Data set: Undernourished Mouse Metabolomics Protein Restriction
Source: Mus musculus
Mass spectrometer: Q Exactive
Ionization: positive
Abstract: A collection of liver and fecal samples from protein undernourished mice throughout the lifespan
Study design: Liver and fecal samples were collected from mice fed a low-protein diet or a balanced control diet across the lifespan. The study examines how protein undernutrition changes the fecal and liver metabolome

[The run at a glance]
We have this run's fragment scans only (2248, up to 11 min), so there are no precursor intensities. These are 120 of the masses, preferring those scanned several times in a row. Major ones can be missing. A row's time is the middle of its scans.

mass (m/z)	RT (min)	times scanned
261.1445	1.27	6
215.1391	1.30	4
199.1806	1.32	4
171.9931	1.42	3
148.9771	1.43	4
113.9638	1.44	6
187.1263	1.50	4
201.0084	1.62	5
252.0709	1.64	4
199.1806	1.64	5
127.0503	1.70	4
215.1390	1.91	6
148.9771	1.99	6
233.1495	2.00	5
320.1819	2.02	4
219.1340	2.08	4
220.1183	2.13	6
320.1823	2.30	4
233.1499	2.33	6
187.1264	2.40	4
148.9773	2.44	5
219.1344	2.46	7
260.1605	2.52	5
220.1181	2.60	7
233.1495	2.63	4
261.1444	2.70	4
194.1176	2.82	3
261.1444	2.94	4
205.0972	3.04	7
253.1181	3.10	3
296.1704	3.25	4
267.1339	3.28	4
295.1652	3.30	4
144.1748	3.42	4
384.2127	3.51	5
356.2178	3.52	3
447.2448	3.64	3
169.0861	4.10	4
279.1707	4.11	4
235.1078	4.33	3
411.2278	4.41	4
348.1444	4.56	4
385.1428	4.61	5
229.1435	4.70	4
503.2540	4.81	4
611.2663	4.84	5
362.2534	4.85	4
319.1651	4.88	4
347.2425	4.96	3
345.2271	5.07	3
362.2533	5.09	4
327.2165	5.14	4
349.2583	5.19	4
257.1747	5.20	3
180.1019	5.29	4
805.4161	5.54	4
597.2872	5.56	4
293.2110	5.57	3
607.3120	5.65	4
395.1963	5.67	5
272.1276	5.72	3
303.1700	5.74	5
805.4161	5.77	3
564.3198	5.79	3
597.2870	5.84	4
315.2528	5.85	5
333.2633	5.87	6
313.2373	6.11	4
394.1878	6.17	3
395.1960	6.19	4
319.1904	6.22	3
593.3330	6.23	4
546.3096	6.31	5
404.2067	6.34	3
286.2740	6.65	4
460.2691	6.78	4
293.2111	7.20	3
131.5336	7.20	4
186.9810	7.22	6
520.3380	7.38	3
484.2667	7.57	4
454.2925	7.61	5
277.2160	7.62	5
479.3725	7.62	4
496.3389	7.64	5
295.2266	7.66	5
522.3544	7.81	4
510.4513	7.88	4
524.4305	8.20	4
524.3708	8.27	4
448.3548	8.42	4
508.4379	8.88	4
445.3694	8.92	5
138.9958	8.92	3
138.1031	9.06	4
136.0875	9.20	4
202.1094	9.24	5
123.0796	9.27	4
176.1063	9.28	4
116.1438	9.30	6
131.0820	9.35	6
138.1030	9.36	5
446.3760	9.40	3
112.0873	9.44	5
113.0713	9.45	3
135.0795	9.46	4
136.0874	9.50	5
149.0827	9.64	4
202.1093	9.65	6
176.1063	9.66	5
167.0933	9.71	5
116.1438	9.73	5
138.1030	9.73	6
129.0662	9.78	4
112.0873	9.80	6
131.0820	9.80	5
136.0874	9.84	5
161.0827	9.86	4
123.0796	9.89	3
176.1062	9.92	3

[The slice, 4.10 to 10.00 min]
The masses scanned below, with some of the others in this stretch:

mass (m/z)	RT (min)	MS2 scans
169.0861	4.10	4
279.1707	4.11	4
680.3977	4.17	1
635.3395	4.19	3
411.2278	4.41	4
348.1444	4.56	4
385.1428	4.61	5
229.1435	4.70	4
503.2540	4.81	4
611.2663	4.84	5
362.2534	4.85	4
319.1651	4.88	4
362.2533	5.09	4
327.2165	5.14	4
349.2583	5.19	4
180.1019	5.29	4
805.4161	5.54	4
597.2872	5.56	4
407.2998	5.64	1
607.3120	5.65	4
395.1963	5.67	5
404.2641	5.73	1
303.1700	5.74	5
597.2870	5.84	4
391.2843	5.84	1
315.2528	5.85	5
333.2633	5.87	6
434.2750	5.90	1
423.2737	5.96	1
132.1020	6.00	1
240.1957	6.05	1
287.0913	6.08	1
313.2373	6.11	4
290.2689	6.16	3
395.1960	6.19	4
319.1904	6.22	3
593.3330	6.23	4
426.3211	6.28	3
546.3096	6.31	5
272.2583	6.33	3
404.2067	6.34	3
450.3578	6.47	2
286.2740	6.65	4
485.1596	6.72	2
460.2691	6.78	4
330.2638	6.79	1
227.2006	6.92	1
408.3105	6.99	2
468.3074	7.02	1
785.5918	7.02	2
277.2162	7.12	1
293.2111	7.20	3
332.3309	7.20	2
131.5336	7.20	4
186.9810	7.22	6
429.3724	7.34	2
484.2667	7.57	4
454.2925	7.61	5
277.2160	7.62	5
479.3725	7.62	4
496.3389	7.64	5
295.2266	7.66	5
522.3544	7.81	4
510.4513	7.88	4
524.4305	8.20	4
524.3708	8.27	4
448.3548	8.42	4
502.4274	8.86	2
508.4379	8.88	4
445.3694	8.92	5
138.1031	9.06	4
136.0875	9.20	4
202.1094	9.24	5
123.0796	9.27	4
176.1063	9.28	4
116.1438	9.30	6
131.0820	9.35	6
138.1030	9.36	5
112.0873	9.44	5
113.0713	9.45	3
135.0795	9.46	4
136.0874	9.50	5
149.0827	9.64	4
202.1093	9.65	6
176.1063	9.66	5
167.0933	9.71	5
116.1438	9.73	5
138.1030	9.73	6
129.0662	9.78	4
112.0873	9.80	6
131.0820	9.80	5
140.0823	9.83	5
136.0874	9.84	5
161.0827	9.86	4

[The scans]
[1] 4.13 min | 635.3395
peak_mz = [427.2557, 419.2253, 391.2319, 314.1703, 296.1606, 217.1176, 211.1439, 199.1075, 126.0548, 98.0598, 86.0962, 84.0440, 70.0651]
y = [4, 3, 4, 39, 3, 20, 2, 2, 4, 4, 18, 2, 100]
C30H47N6O9+; most likely C30H46N6O9 as [M+H]+. No structure assigned. Confidence 0.78.
Peak assignments: m/z 314.1703 C14H24N3O5+; m/z 217.1176 C9H17N2O4+; m/z 86.0962 C5H12N+; m/z 70.0651 C4H8N+
Ranked candidates for C30H46N6O9 [M+H]+: 0.12 CC(C)CC(NC(=O)C1CCCN1C(=O)C1CCC(=O)N1)C(=O)N1CCCC1C(=O)N1CCCC1C(=O)NC(C(=O)O)C(C)O (in silico); 0.88 not listed

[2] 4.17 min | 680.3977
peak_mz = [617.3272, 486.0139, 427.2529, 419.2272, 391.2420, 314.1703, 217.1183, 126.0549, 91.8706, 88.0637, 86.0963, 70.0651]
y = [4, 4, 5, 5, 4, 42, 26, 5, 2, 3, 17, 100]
Small ions: 86.0963 C5H12N+, 70.0651 C4H8N+. Commonly read as 86.0963 (leucine or isoleucine immonium), 70.0651 (proline immonium), though other structures fit.

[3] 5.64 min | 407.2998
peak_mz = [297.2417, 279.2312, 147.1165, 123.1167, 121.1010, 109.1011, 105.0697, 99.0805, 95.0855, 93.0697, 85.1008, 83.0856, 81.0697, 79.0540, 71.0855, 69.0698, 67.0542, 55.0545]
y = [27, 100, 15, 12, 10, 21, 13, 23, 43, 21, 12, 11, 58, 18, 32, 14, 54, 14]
C21H43O7+; most likely C21H42O7 as [M+H]+. No structure assigned. Confidence 0.74.
Peak assignments: m/z 297.2417 C18H33O3+; m/z 279.2312 C18H31O2+; m/z 147.1165 C11H15+; m/z 123.1167 C9H15+; m/z 121.1010 C9H13+; m/z 109.1011 C8H13+; m/z 105.0697 C8H9+; m/z 99.0805 C6H11O+; m/z 95.0855 C7H11+; m/z 93.0697 C7H9+; m/z 85.1008 C6H13+; m/z 83.0856 C6H11+; m/z 81.0697 C6H9+; m/z 79.0540 C6H7+; m/z 71.0855 C5H11+; m/z 69.0698 C5H9+; m/z 67.0542 C5H7+; m/z 55.0545 C4H7+

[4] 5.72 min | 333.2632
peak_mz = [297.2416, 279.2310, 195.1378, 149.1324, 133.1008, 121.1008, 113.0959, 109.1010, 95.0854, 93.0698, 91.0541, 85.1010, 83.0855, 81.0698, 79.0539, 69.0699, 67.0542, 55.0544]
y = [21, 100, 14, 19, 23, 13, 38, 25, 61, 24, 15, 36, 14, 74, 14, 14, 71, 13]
C18H37O5+; most likely C18H36O5 as [M+H]+. No structure assigned. Confidence 0.99.
Peak assignments: m/z 297.2416 C18H33O3+; m/z 279.2310 C18H31O2+; m/z 149.1324 C11H17+; m/z 133.1008 C10H13+; m/z 121.1008 C9H13+; m/z 113.0959 C7H13O+; m/z 109.1010 C8H13+; m/z 95.0854 C7H11+; m/z 93.0698 C7H9+; m/z 91.0541 C7H7+; m/z 85.1010 C6H13+; m/z 83.0855 C6H11+; m/z 81.0698 C6H9+; m/z 79.0539 C6H7+; m/z 69.0699 C5H9+; m/z 67.0542 C5H7+; m/z 55.0544 C4H7+
Ranked candidates for C18H36O5 [M+H]+: 0.05 CCCCCC(O)C(O)CC(O)CCCCCCCCC(=O)O (in silico); 0.04 9,10,13-trihydroxystearic acid, CCCCCC(O)CCC(O)C(O)CCCCCCCC(=O)O; 0.03 9,12,13-trihydroxyoctadecanoic acid, CCCCCC(O)C(O)CCC(O)CCCCCCCC(=O)O (in silico); 0.88 not listed

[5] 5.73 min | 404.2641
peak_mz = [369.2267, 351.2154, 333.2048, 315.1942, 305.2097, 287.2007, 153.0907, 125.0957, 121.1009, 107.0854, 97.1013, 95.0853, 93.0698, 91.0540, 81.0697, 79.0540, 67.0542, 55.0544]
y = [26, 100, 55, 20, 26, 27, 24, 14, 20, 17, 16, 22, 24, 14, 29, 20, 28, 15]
C20H38NO7+; most likely C20H34O7 as [M+NH4]+. No structure assigned. Confidence 0.97.
Peak assignments: m/z 369.2267 C20H33O6+; m/z 351.2154 C20H31O5+; m/z 333.2048 C20H29O4+; m/z 315.1942 C20H27O3+; m/z 305.2097 C19H29O3+; m/z 287.2007 C19H27O2+; m/z 153.0907 C9H13O2+; m/z 125.0957 C8H13O+; m/z 121.1009 C9H13+; m/z 107.0854 C8H11+; m/z 97.1013 C7H13+; m/z 95.0853 C7H11+; m/z 93.0698 C7H9+; m/z 91.0540 C7H7+; m/z 81.0697 C6H9+; m/z 79.0540 C6H7+; m/z 67.0542 C5H7+; m/z 55.0544 C4H7+

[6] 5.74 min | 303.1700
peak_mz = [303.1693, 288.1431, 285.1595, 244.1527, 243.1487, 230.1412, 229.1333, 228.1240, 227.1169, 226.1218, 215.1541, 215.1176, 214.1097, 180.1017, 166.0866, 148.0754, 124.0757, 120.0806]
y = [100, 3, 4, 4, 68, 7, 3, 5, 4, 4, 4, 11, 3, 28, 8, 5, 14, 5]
The ion is C17H23N2O3+. Confidence 0.96.
Peak assignments: m/z 303.1693 C17H23N2O3+ precursor; m/z 285.1595 C17H21N2O2+; m/z 243.1487 C15H19N2O+; m/z 230.1412 C14H18N2O+•; m/z 229.1333 C14H17N2O+; m/z 227.1169 C14H15N2O+; m/z 226.1218 C15H16NO+; m/z 215.1541 C14H19N2+; m/z 215.1176 C13H15N2O+; m/z 180.1017 C10H14NO2+; m/z 166.0866 C9H12NO2+; m/z 148.0754 C9H10NO+; m/z 124.0757 C7H10NO+; m/z 120.0806 C8H10N+

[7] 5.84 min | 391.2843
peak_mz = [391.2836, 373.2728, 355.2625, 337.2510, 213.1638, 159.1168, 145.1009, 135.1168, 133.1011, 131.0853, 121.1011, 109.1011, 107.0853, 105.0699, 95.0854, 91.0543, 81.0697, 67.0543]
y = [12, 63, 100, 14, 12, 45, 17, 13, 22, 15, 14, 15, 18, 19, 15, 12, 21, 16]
C24H39O4+; most likely C24H38O4 as [M+H]+. No structure assigned. Confidence 0.79. Likely class: Steroids and steroid derivatives.
Peak assignments: m/z 391.2836 C24H39O4+ precursor; m/z 373.2728 C24H37O3+; m/z 355.2625 C24H35O2+; m/z 337.2510 C24H33O+; m/z 213.1638 C16H21+; m/z 159.1168 C12H15+; m/z 145.1009 C11H13+; m/z 135.1168 C10H15+; m/z 133.1011 C10H13+; m/z 131.0853 C10H11+; m/z 121.1011 C9H13+; m/z 109.1011 C8H13+; m/z 107.0853 C8H11+; m/z 105.0699 C8H9+; m/z 95.0854 C7H11+; m/z 91.0543 C7H7+; m/z 81.0697 C6H9+; m/z 67.0543 C5H7+
Ranked candidates for C24H38O4 [M+H]+: 0.09 CC(CCC(=O)O)C1CCC2C3CC(=O)C4CC(O)CCC4(C)C3CCC12C; 0.05 3beta,7beta-Dihydroxychol-5-en-24-oic Acid, CC(CCC(=O)O)C1CCC2C3C(O)C=C4CC(O)CCC4(C)C3CCC12C; 0.86 not listed

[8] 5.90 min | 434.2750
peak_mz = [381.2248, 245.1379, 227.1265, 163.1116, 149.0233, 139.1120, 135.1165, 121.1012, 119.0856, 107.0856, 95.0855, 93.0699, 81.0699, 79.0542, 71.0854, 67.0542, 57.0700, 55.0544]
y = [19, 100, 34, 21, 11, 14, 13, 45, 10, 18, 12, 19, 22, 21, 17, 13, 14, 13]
C21H40NO8+; most likely C21H36O8 as [M+NH4]+. No structure assigned. Confidence 0.94.
Peak assignments: m/z 245.1379 C12H21O5+; m/z 227.1265 C12H19O4+; m/z 163.1116 C11H15O+; m/z 149.0233 C8H5O3+; m/z 139.1120 C9H15O+; m/z 135.1165 C10H15+; m/z 121.1012 C9H13+; m/z 119.0856 C9H11+; m/z 107.0856 C8H11+; m/z 95.0855 C7H11+; m/z 93.0699 C7H9+; m/z 81.0699 C6H9+; m/z 79.0542 C6H7+; m/z 71.0854 C5H11+; m/z 67.0542 C5H7+; m/z 57.0700 C4H9+; m/z 55.0544 C4H7+

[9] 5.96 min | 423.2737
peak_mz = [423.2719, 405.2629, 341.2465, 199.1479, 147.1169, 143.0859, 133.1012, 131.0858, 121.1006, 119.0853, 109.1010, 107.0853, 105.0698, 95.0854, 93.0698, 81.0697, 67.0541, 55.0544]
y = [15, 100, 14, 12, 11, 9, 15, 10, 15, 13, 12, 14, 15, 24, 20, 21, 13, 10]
Best ion formula, uncertain: C24H39O6+. Confidence 0.79.
Peak assignments: m/z 423.2719 C24H39O6+ precursor; m/z 405.2629 C24H37O5+; m/z 341.2465 C23H33O2+; m/z 199.1479 C15H19+; m/z 147.1169 C11H15+; m/z 143.0859 C11H11+; m/z 133.1012 C10H13+; m/z 131.0858 C10H11+; m/z 121.1006 C9H13+; m/z 119.0853 C9H11+; m/z 109.1010 C8H13+; m/z 107.0853 C8H11+; m/z 105.0698 C8H9+; m/z 95.0854 C7H11+; m/z 93.0698 C7H9+; m/z 81.0697 C6H9+; m/z 67.0541 C5H7+; m/z 55.0544 C4H7+

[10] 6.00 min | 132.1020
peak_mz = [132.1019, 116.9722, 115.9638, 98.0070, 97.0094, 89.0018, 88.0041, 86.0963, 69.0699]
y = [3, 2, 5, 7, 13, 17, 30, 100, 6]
C6H14NO2+; most likely C6H13NO2 as [M+H]+. No structure assigned. Confidence 1.00. Likely class: Carboxylic acids and derivatives.
Peak assignments: m/z 132.1019 C6H14NO2+ precursor; m/z 86.0963 C5H12N+; m/z 69.0699 C5H9+
Ranked candidates for C6H13NO2 [M+H]+: 0.13 Leucine, CC(C)CC(N)C(=O)O; 0.06 Isoleucine, CCC(C)C(N)C(=O)O; 0.04 Norleucine, CCCCC(N)C(=O)O; 0.77 not listed

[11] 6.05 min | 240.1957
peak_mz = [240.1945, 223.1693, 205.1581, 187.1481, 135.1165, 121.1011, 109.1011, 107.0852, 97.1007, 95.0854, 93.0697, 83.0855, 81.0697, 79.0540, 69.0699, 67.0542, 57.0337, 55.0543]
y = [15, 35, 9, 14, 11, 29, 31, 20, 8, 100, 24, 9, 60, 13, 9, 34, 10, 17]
The ion is C14H26NO2+. Confidence 0.99.
Peak assignments: m/z 240.1945 C14H26NO2+ precursor; m/z 223.1693 C14H23O2+; m/z 205.1581 C14H21O+; m/z 187.1481 C14H19+; m/z 135.1165 C10H15+; m/z 121.1011 C9H13+; m/z 109.1011 C8H13+; m/z 107.0852 C8H11+; m/z 97.1007 C7H13+; m/z 95.0854 C7H11+; m/z 93.0697 C7H9+; m/z 83.0855 C6H11+; m/z 81.0697 C6H9+; m/z 79.0540 C6H7+; m/z 69.0699 C5H9+; m/z 67.0542 C5H7+; m/z 57.0337 C3H5O+; m/z 55.0543 C4H7+

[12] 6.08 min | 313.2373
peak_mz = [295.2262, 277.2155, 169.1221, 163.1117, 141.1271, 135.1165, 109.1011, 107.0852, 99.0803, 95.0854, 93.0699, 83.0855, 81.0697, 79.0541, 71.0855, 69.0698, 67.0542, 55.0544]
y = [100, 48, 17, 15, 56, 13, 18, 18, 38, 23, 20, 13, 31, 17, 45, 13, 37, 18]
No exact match. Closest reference: FA 18:2;O ([M+H]+ 297.2424), shifted by +15.9949 (+O). Formula C18H32O4, [M+H]+. The scaffold is a hypothesis.
Peak assignments: m/z 295.2262 C18H31O3+; m/z 277.2155 C18H29O2+; m/z 169.1221 C10H17O2+; m/z 163.1117 C11H15O+; m/z 135.1165 C10H15+; m/z 109.1011 C8H13+; m/z 107.0852 C8H11+; m/z 99.0803 C6H11O+; m/z 95.0854 C7H11+; m/z 93.0699 C7H9+; m/z 83.0855 C6H11+; m/z 81.0697 C6H9+; m/z 79.0541 C6H7+; m/z 71.0855 C5H11+; m/z 69.0698 C5H9+; m/z 67.0542 C5H7+; m/z 55.0544 C4H7+

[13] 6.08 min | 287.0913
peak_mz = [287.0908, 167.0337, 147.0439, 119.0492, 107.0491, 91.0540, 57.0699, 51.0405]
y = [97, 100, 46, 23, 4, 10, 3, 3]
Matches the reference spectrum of Sakuranetin. Formula C16H14O5, ion [M+H]+, structure COc1cc(O)c2c(c1)OC(c1ccc(O)cc1)CC2=O. The isomer 7-hydroxy-2-(4-hydroxyphenyl)-5-methoxy-2,3-dihydro-4h-chromen-4-one (COc1cc(O)cc2c1C(=O)CC(c1ccc(O)cc1)O2) fits about as well.
Peak assignments: m/z 287.0908 C16H15O5+ precursor; m/z 167.0337 C8H7O4+; m/z 147.0439 C9H7O2+; m/z 119.0492 C8H7O+; m/z 107.0491 C7H7O+; m/z 91.0540 C7H7+

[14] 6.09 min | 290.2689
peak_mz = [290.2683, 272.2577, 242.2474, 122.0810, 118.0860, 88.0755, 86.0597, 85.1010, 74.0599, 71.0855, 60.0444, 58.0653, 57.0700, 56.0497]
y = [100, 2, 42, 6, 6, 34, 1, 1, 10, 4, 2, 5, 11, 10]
The ion is C16H36NO3+. Confidence 0.99. Likely class: Organonitrogen compounds.
Peak assignments: m/z 290.2683 C16H36NO3+ precursor; m/z 272.2577 C16H34NO2+; m/z 242.2474 C15H32NO+; m/z 122.0810 C4H12NO3+; m/z 118.0860 C5H12NO2+; m/z 88.0755 C4H10NO+; m/z 74.0599 C3H8NO+; m/z 71.0855 C5H11+; m/z 60.0444 C2H6NO+; m/z 58.0653 C3H8N+; m/z 57.0700 C4H9+; m/z 56.0497 C3H6N+

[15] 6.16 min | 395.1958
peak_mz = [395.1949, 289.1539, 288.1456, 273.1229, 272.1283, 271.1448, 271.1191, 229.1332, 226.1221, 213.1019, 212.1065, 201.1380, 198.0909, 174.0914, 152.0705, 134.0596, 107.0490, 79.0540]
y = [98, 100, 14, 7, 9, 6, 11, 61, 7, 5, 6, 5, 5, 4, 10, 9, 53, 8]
C23H27N2O4+; most likely C23H26N2O4 as [M+H]+. No structure assigned. Confidence 0.91.
Peak assignments: m/z 395.1949 C23H27N2O4+ precursor; m/z 289.1539 C16H21N2O3+; m/z 288.1456 C16H20N2O3+•; m/z 273.1229 C15H17N2O3+; m/z 272.1283 C16H18NO3+; m/z 271.1448 C16H19N2O2+; m/z 271.1191 C16H17NO3+•; m/z 229.1332 C14H17N2O+; m/z 226.1221 C15H16NO+; m/z 213.1019 C13H13N2O+; m/z 212.1065 C14H14NO+; m/z 201.1380 C13H17N2+; m/z 198.0909 C13H12NO+; m/z 152.0705 C8H10NO2+; m/z 134.0596 C8H8NO+; m/z 107.0490 C7H7O+; m/z 79.0540 C6H7+

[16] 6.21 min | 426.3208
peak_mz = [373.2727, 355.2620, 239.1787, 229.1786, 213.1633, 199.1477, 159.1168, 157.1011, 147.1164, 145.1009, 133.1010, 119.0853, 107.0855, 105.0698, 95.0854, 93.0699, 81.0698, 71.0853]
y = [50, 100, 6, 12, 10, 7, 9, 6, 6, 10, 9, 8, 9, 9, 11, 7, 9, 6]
[M+NH4]+ of cholic acid (C24H40O5); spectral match. CC(CCC(=O)O)C1CCC2C3C(O)CC4CC(O)CCC4(C)C3CC(O)C12C.
Peak assignments: m/z 373.2727 C24H37O3+; m/z 355.2620 C24H35O2+; m/z 213.1633 C16H21+; m/z 199.1477 C15H19+; m/z 159.1168 C12H15+; m/z 157.1011 C12H13+; m/z 147.1164 C11H15+; m/z 145.1009 C11H13+; m/z 133.1010 C10H13+; m/z 119.0853 C9H11+; m/z 107.0855 C8H11+; m/z 105.0698 C8H9+; m/z 95.0854 C7H11+; m/z 93.0699 C7H9+; m/z 81.0698 C6H9+

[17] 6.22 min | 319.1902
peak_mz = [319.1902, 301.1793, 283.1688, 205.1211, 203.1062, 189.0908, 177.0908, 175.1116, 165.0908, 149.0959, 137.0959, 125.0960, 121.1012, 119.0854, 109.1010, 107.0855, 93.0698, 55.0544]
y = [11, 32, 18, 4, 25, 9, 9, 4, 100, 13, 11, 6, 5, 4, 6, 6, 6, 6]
The ion is C19H27O4+. Confidence 1.00.
Peak assignments: m/z 319.1902 C19H27O4+ precursor; m/z 301.1793 C19H25O3+; m/z 283.1688 C19H23O2+; m/z 203.1062 C13H15O2+; m/z 189.0908 C12H13O2+; m/z 177.0908 C11H13O2+; m/z 175.1116 C12H15O+; m/z 165.0908 C10H13O2+; m/z 149.0959 C10H13O+; m/z 137.0959 C9H13O+; m/z 125.0960 C8H13O+; m/z 121.1012 C9H13+; m/z 119.0854 C9H11+; m/z 109.1010 C8H13+; m/z 107.0855 C8H11+; m/z 93.0698 C7H9+; m/z 55.0544 C4H7+

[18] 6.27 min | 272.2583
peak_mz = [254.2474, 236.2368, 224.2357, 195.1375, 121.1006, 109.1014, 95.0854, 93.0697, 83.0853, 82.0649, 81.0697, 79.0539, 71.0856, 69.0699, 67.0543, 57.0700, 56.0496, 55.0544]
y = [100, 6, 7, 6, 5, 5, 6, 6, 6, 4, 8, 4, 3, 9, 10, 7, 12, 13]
Level 3: related to SPB 17:1;O2, with -CH2 (-14.0157 Da). Ion C16H34NO2+, neutral C16H33NO2. Likely change: one CH2 fewer (demethylated form or lower homolog). The link is tentative.
Peak assignments: m/z 254.2474 C16H32NO+; m/z 236.2368 C16H30N+; m/z 121.1006 C9H13+; m/z 109.1014 C8H13+; m/z 95.0854 C7H11+; m/z 93.0697 C7H9+; m/z 83.0853 C6H11+; m/z 82.0649 C5H8N+; m/z 81.0697 C6H9+; m/z 79.0539 C6H7+; m/z 71.0856 C5H11+; m/z 69.0699 C5H9+; m/z 67.0543 C5H7+; m/z 57.0700 C4H9+; m/z 56.0496 C3H6N+; m/z 55.0544 C4H7+

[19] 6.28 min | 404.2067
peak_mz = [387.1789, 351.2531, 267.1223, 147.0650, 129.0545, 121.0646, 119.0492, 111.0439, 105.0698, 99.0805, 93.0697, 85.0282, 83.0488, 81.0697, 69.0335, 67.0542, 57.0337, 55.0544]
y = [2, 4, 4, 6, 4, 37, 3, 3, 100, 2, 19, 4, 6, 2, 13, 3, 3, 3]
C22H30NO6+; most likely C22H26O6 as [M+NH4]+. No structure assigned. Confidence 0.96.
Peak assignments: m/z 147.0650 C6H11O4+; m/z 121.0646 C8H9O+; m/z 105.0698 C8H9+; m/z 93.0697 C7H9+; m/z 85.0282 C4H5O2+; m/z 83.0488 C5H7O+; m/z 69.0335 C4H5O+
Ranked candidates for C22H26O6 [M+NH4]+: 0.47 Cc1ccc(C2OC3COC(c4ccc(C)cc4)OC3C(C(O)CO)O2)cc1; 0.09 Cc1ccc(C2OCC(C(O)C(O)C3COC(c4ccc(C)cc4)O3)O2)cc1; 0.04 Cc1ccccc1C1OC2COC(c3ccccc3C)OC2C(C(O)CO)O1; 0.03 Cc1ccc(C2OCC(C3OC(c4ccc(C)cc4)OC3C(O)CO)O2)cc1; 0.37 not listed

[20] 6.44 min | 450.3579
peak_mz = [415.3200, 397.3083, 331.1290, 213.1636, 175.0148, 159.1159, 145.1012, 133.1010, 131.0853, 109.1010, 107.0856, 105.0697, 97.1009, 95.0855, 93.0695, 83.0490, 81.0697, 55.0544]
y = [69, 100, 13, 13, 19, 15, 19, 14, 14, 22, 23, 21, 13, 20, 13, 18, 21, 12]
C27H48NO4+; most likely C27H44O4 as [M+NH4]+. No structure assigned. Confidence 0.98.
Peak assignments: m/z 415.3200 C27H43O3+; m/z 397.3083 C27H41O2+; m/z 213.1636 C16H21+; m/z 159.1159 C12H15+; m/z 145.1012 C11H13+; m/z 133.1010 C10H13+; m/z 131.0853 C10H11+; m/z 109.1010 C8H13+; m/z 107.0856 C8H11+; m/z 105.0697 C8H9+; m/z 97.1009 C7H13+; m/z 95.0855 C7H11+; m/z 93.0695 C7H9+; m/z 83.0490 C5H7O+; m/z 81.0697 C6H9+; m/z 55.0544 C4H7+
Ranked candidates for C27H44O4 [M+NH4]+: 0.28 Calcitetrol, C=C1C(=CC=C2CCCC3(C)C2CCC3C(C)CCC(O)C(C)(C)O)CC(O)CC1O; 0.03 CC(C)CCc1cccc(CCCCCCCC(=O)O)c1CCCCCCCC(=O)O; 0.03 8-[2-(7-carboxyheptyl)-3-pentylphenyl]octanoic acid, CCCCCc1cccc(CCCCCCCC(=O)O)c1CCCCCCCC(=O)O; 0.66 not listed

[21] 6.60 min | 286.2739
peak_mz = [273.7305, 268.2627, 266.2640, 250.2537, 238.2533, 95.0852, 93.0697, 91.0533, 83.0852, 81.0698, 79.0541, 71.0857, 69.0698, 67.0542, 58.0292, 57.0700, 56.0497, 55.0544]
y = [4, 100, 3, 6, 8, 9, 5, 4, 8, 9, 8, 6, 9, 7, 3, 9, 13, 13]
C17H36NO2+; most likely C17H35NO2 as [M+H]+. No structure assigned. Confidence 0.99.
Peak assignments: m/z 268.2627 C17H34NO+; m/z 238.2533 C16H32N+; m/z 95.0852 C7H11+; m/z 93.0697 C7H9+; m/z 83.0852 C6H11+; m/z 81.0698 C6H9+; m/z 79.0541 C6H7+; m/z 71.0857 C5H11+; m/z 69.0698 C5H9+; m/z 67.0542 C5H7+; m/z 57.0700 C4H9+; m/z 56.0497 C3H6N+; m/z 55.0544 C4H7+
Ranked candidates for C17H35NO2 [M+H]+: 0.09 CCCCCCCCCCCC1CCC(O)C(CO)N1 (in silico); 0.05 3-dehydro-15-methylhexadecasphinganine, CC(C)CCCCCCCCCCCC(=O)C(N)CO; 0.86 not listed

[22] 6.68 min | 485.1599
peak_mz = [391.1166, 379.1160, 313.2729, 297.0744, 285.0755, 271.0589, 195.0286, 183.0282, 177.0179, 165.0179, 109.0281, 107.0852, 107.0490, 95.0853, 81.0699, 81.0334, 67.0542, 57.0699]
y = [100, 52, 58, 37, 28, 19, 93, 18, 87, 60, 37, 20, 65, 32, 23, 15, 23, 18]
C29H25O7+; most likely C29H24O7 as [M+H]+. No structure assigned. Confidence 0.99. Likely class: Diarylheptanoids.
Peak assignments: m/z 391.1166 C23H19O6+; m/z 379.1160 C22H19O6+; m/z 297.0744 C17H13O5+; m/z 285.0755 C16H13O5+; m/z 271.0589 C15H11O5+; m/z 195.0286 C9H7O5+; m/z 183.0282 C8H7O5+; m/z 177.0179 C9H5O4+; m/z 165.0179 C8H5O4+; m/z 109.0281 C6H5O2+; m/z 107.0852 C8H11+; m/z 107.0490 C7H7O+; m/z 95.0853 C7H11+; m/z 81.0699 C6H9+; m/z 81.0334 C5H5O+; m/z 67.0542 C5H7+; m/z 57.0699 C4H9+

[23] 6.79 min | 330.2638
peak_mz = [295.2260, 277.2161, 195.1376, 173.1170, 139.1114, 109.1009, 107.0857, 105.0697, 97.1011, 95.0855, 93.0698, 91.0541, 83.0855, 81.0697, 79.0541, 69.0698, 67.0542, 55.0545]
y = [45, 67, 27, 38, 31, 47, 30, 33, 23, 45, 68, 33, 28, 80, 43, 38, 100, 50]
The ion is C18H36NO4+. Confidence 1.00.
Peak assignments: m/z 295.2260 C18H31O3+; m/z 277.2161 C18H29O2+; m/z 173.1170 C9H17O3+; m/z 139.1114 C9H15O+; m/z 109.1009 C8H13+; m/z 107.0857 C8H11+; m/z 105.0697 C8H9+; m/z 97.1011 C7H13+; m/z 95.0855 C7H11+; m/z 93.0698 C7H9+; m/z 91.0541 C7H7+; m/z 83.0855 C6H11+; m/z 81.0697 C6H9+; m/z 79.0541 C6H7+; m/z 69.0698 C5H9+; m/z 67.0542 C5H7+; m/z 55.0545 C4H7+

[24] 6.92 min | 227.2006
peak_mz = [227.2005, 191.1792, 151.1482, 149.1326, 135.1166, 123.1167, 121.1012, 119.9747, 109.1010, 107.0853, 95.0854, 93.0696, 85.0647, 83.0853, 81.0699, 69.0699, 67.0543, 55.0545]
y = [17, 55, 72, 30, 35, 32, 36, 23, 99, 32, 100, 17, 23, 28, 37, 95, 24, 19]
C14H27O2+; most likely C14H26O2 as [M+H]+. No structure assigned. Confidence 0.94.
Peak assignments: m/z 227.2005 C14H27O2+ precursor; m/z 191.1792 C14H23+; m/z 151.1482 C11H19+; m/z 149.1326 C11H17+; m/z 123.1167 C9H15+; m/z 121.1012 C9H13+; m/z 109.1010 C8H13+; m/z 107.0853 C8H11+; m/z 95.0854 C7H11+; m/z 93.0696 C7H9+; m/z 85.0647 C5H9O+; m/z 83.0853 C6H11+; m/z 81.0699 C6H9+; m/z 69.0699 C5H9+; m/z 67.0543 C5H7+; m/z 55.0545 C4H7+

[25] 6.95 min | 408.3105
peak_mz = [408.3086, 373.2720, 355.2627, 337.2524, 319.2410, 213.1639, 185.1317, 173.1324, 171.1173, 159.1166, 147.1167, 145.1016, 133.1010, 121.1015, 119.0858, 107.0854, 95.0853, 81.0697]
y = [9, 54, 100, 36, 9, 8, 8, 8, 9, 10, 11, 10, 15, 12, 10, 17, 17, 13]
The ion is C24H42NO4+. Confidence 1.00. Likely class: Steroids and steroid derivatives.
Peak assignments: m/z 408.3086 C24H42NO4+ precursor; m/z 373.2720 C24H37O3+; m/z 355.2627 C24H35O2+; m/z 337.2524 C24H33O+; m/z 319.2410 C24H31+; m/z 213.1639 C16H21+; m/z 185.1317 C14H17+; m/z 173.1324 C13H17+; m/z 171.1173 C13H15+; m/z 159.1166 C12H15+; m/z 147.1167 C11H15+; m/z 145.1016 C11H13+; m/z 133.1010 C10H13+; m/z 121.1015 C9H13+; m/z 119.0858 C9H11+; m/z 107.0854 C8H11+; m/z 95.0853 C7H11+; m/z 81.0697 C6H9+

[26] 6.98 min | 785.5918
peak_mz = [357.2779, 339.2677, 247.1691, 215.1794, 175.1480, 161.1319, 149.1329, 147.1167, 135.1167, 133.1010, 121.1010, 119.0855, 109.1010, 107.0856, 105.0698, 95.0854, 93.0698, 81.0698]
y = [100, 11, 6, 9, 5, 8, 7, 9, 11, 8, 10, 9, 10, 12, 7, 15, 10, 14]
The ion is C48H81O8+. Confidence 1.00. Likely class: Steroids and steroid derivatives.
Peak assignments: m/z 357.2779 C24H37O2+; m/z 339.2677 C24H35O+; m/z 247.1691 C16H23O2+; m/z 215.1794 C16H23+; m/z 175.1480 C13H19+; m/z 161.1319 C12H17+; m/z 149.1329 C11H17+; m/z 147.1167 C11H15+; m/z 135.1167 C10H15+; m/z 133.1010 C10H13+; m/z 121.1010 C9H13+; m/z 119.0855 C9H11+; m/z 109.1010 C8H13+; m/z 107.0856 C8H11+; m/z 105.0698 C8H9+; m/z 95.0854 C7H11+; m/z 93.0698 C7H9+; m/z 81.0698 C6H9+

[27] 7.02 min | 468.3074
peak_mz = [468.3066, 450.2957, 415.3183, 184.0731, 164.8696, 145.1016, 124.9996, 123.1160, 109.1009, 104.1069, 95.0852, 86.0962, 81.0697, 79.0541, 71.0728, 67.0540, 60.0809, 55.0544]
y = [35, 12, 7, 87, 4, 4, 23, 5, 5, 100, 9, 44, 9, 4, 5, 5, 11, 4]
Lipid: LPC 14:0 (C22H46NO7P, [M+H]+).
Peak assignments: m/z 468.3066 C22H47NO7P+ precursor; m/z 450.2957 C22H45NO6P+; m/z 184.0731 C5H15NO4P+; m/z 124.9996 C2H6O4P+; m/z 123.1160 C9H15+; m/z 109.1009 C8H13+; m/z 104.1069 C5H14NO+; m/z 95.0852 C7H11+; m/z 86.0962 C5H12N+; m/z 81.0697 C6H9+; m/z 67.0540 C5H7+; m/z 60.0809 C3H10N+; m/z 55.0544 C4H7+

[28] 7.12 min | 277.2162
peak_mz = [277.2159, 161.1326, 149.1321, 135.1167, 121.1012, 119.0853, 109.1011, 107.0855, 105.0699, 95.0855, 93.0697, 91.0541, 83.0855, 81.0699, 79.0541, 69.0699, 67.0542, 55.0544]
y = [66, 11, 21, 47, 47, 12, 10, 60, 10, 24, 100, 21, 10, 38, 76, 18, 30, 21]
The ion is C18H29O2+. Confidence 1.00. Likely class: Fatty Acyls.
Peak assignments: m/z 277.2159 C18H29O2+ precursor; m/z 161.1326 C12H17+; m/z 149.1321 C11H17+; m/z 135.1167 C10H15+; m/z 121.1012 C9H13+; m/z 119.0853 C9H11+; m/z 109.1011 C8H13+; m/z 107.0855 C8H11+; m/z 105.0699 C8H9+; m/z 95.0855 C7H11+; m/z 93.0697 C7H9+; m/z 91.0541 C7H7+; m/z 83.0855 C6H11+; m/z 81.0699 C6H9+; m/z 79.0541 C6H7+; m/z 69.0699 C5H9+; m/z 67.0542 C5H7+; m/z 55.0544 C4H7+

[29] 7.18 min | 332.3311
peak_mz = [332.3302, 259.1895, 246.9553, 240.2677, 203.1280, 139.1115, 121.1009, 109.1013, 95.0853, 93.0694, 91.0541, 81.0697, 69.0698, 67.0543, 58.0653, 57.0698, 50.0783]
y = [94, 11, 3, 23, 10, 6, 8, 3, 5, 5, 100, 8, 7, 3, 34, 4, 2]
The ion is C23H42N+. Confidence 1.00. Likely class: Benzene and substituted derivatives.
Peak assignments: m/z 332.3302 C23H42N+ precursor; m/z 240.2677 C16H34N+; m/z 121.1009 C9H13+; m/z 95.0853 C7H11+; m/z 93.0694 C7H9+; m/z 91.0541 C7H7+; m/z 81.0697 C6H9+; m/z 69.0698 C5H9+; m/z 58.0653 C3H8N+

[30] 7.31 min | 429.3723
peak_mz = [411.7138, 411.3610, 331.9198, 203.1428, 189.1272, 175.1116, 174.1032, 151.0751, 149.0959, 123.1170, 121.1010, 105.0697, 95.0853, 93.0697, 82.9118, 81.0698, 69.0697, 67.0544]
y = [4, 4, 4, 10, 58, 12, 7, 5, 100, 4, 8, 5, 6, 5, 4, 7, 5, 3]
The ion is C29H49O2+. Confidence 1.00. Likely class: Prenol lipids.
Peak assignments: m/z 411.3610 C29H47O+; m/z 203.1428 C14H19O+; m/z 189.1272 C13H17O+; m/z 175.1116 C12H15O+; m/z 151.0751 C9H11O2+; m/z 149.0959 C10H13O+; m/z 121.1010 C9H13+; m/z 105.0697 C8H9+; m/z 95.0853 C7H11+; m/z 93.0697 C7H9+; m/z 81.0698 C6H9+; m/z 69.0697 C5H9+

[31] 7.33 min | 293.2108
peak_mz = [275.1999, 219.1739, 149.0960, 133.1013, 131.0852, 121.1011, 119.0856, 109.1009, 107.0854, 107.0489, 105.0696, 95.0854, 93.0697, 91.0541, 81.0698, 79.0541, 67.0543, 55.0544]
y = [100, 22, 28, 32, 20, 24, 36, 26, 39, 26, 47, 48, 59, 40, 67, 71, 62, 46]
The ion is C18H29O3+. Confidence 1.00. Likely class: Fatty Acyls.
Peak assignments: m/z 275.1999 C18H27O2+; m/z 219.1739 C15H23O+; m/z 149.0960 C10H13O+; m/z 133.1013 C10H13+; m/z 131.0852 C10H11+; m/z 121.1011 C9H13+; m/z 119.0856 C9H11+; m/z 109.1009 C8H13+; m/z 107.0854 C8H11+; m/z 107.0489 C7H7O+; m/z 105.0696 C8H9+; m/z 95.0854 C7H11+; m/z 93.0697 C7H9+; m/z 91.0541 C7H7+; m/z 81.0698 C6H9+; m/z 79.0541 C6H7+; m/z 67.0543 C5H7+; m/z 55.0544 C4H7+

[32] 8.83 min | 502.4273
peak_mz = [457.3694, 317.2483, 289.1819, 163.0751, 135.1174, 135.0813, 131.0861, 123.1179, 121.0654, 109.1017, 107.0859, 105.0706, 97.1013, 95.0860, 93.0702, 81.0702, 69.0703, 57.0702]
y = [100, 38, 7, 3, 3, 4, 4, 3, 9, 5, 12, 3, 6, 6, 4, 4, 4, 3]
The ion is C32H56NO3+.

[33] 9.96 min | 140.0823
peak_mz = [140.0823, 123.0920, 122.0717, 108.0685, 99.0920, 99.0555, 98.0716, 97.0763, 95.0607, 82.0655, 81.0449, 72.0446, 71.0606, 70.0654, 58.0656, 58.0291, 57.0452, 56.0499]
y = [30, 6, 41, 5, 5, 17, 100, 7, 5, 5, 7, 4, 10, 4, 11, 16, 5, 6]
C6H10N3O+; most likely C6H9N3O as [M+H]+. No structure assigned. Confidence 0.85.
Peak assignments: m/z 140.0823 C6H10N3O+ precursor; m/z 122.0717 C6H8N3+; m/z 99.0555 C4H7N2O+; m/z 98.0716 C4H8N3+; m/z 97.0763 C5H9N2+; m/z 95.0607 C5H7N2+; m/z 82.0655 C5H8N+; m/z 81.0449 C4H5N2+; m/z 71.0606 C3H7N2+; m/z 70.0654 C4H8N+; m/z 58.0656 C3H8N+; m/z 58.0291 C2H4NO+; m/z 57.0452 C2H5N2+; m/z 56.0499 C3H6N+

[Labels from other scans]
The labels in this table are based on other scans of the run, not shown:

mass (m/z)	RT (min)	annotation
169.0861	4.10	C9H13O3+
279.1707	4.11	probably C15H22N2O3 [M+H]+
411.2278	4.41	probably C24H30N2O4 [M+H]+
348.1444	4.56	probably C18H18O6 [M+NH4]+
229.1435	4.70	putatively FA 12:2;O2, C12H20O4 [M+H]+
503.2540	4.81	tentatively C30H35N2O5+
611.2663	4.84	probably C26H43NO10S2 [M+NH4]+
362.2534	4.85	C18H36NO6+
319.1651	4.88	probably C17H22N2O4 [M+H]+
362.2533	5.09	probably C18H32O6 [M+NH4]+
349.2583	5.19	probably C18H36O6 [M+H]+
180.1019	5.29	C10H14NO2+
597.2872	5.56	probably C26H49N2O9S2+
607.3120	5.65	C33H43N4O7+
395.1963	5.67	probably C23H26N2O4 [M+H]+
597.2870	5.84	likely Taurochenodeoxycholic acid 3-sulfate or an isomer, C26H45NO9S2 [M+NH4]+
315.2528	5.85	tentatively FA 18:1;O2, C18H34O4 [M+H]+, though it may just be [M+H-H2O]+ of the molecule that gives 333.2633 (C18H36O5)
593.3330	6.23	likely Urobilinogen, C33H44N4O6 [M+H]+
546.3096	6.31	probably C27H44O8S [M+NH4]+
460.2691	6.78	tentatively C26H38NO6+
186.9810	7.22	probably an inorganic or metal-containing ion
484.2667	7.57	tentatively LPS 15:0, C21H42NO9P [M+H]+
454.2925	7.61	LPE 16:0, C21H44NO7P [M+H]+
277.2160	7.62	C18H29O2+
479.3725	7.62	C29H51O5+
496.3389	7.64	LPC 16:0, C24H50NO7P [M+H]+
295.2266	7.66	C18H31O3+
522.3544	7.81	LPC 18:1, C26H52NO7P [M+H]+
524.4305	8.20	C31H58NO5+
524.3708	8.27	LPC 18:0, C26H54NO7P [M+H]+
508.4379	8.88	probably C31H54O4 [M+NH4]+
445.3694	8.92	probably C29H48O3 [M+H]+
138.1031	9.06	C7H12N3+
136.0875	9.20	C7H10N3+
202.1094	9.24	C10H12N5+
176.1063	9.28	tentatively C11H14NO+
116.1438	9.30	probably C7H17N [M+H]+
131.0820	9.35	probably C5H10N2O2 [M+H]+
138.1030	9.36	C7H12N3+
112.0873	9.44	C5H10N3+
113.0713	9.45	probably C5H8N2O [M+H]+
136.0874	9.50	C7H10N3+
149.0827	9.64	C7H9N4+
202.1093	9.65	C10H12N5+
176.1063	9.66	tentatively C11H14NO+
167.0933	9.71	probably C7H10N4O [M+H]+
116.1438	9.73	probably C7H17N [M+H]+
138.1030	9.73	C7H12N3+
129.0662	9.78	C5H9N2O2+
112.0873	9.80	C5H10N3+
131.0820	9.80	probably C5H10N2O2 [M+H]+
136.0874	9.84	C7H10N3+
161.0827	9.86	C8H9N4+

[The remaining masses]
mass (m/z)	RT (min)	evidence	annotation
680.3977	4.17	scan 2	unknown
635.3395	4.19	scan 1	probably C30H46N6O9 [M+H]+
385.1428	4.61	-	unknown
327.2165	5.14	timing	probably [M+H-H2O]+ of the molecule that gives 362.2533 (C18H32O6)
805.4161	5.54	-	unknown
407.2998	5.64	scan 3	probably C21H42O7 [M+H]+
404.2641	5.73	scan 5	probably C20H34O7 [M+NH4]+
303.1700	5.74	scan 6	C17H23N2O3+
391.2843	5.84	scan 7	probably C24H38O4 [M+H]+
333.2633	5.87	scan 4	probably C18H36O5 [M+H]+
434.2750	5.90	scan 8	probably C21H36O8 [M+NH4]+
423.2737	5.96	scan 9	tentatively C24H39O6+
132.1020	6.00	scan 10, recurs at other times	probably C6H13NO2 [M+H]+ (perhaps background, or a peak's tail)
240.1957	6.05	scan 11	C14H26NO2+
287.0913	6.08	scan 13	putatively Sakuranetin or an isomer, C16H14O5 [M+H]+
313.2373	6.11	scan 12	probably C18H32O4 [M+H]+
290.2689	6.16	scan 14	C16H36NO3+
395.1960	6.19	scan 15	probably C23H26N2O4 [M+H]+
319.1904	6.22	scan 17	C19H27O4+
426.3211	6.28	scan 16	putatively cholic acid, C24H40O5 [M+NH4]+
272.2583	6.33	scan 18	C16H34NO2+
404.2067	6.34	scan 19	probably C22H26O6 [M+NH4]+
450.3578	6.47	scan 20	probably C27H44O4 [M+NH4]+
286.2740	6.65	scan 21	probably C17H35NO2 [M+H]+
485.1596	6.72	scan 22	probably C29H24O7 [M+H]+
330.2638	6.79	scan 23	C18H36NO4+
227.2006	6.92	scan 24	probably C14H26O2 [M+H]+
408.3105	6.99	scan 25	C24H42NO4+
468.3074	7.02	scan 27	LPC 14:0, C22H46NO7P [M+H]+
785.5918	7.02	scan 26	C48H81O8+
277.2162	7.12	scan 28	C18H29O2+
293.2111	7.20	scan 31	C18H29O3+
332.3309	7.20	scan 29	C23H42N+
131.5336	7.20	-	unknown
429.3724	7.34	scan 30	C29H49O2+
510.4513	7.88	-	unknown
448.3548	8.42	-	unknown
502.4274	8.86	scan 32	probably C32H56NO3+
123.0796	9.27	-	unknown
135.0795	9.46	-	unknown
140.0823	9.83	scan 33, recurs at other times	probably C6H9N3O [M+H]+ (perhaps background, or a peak's tail)

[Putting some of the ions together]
- At 5.09 min, 2 masses probably come from one molecule, C18H32O6: 362.2533 [M+NH4]+ and 327.2165 [M+H-H2O]+.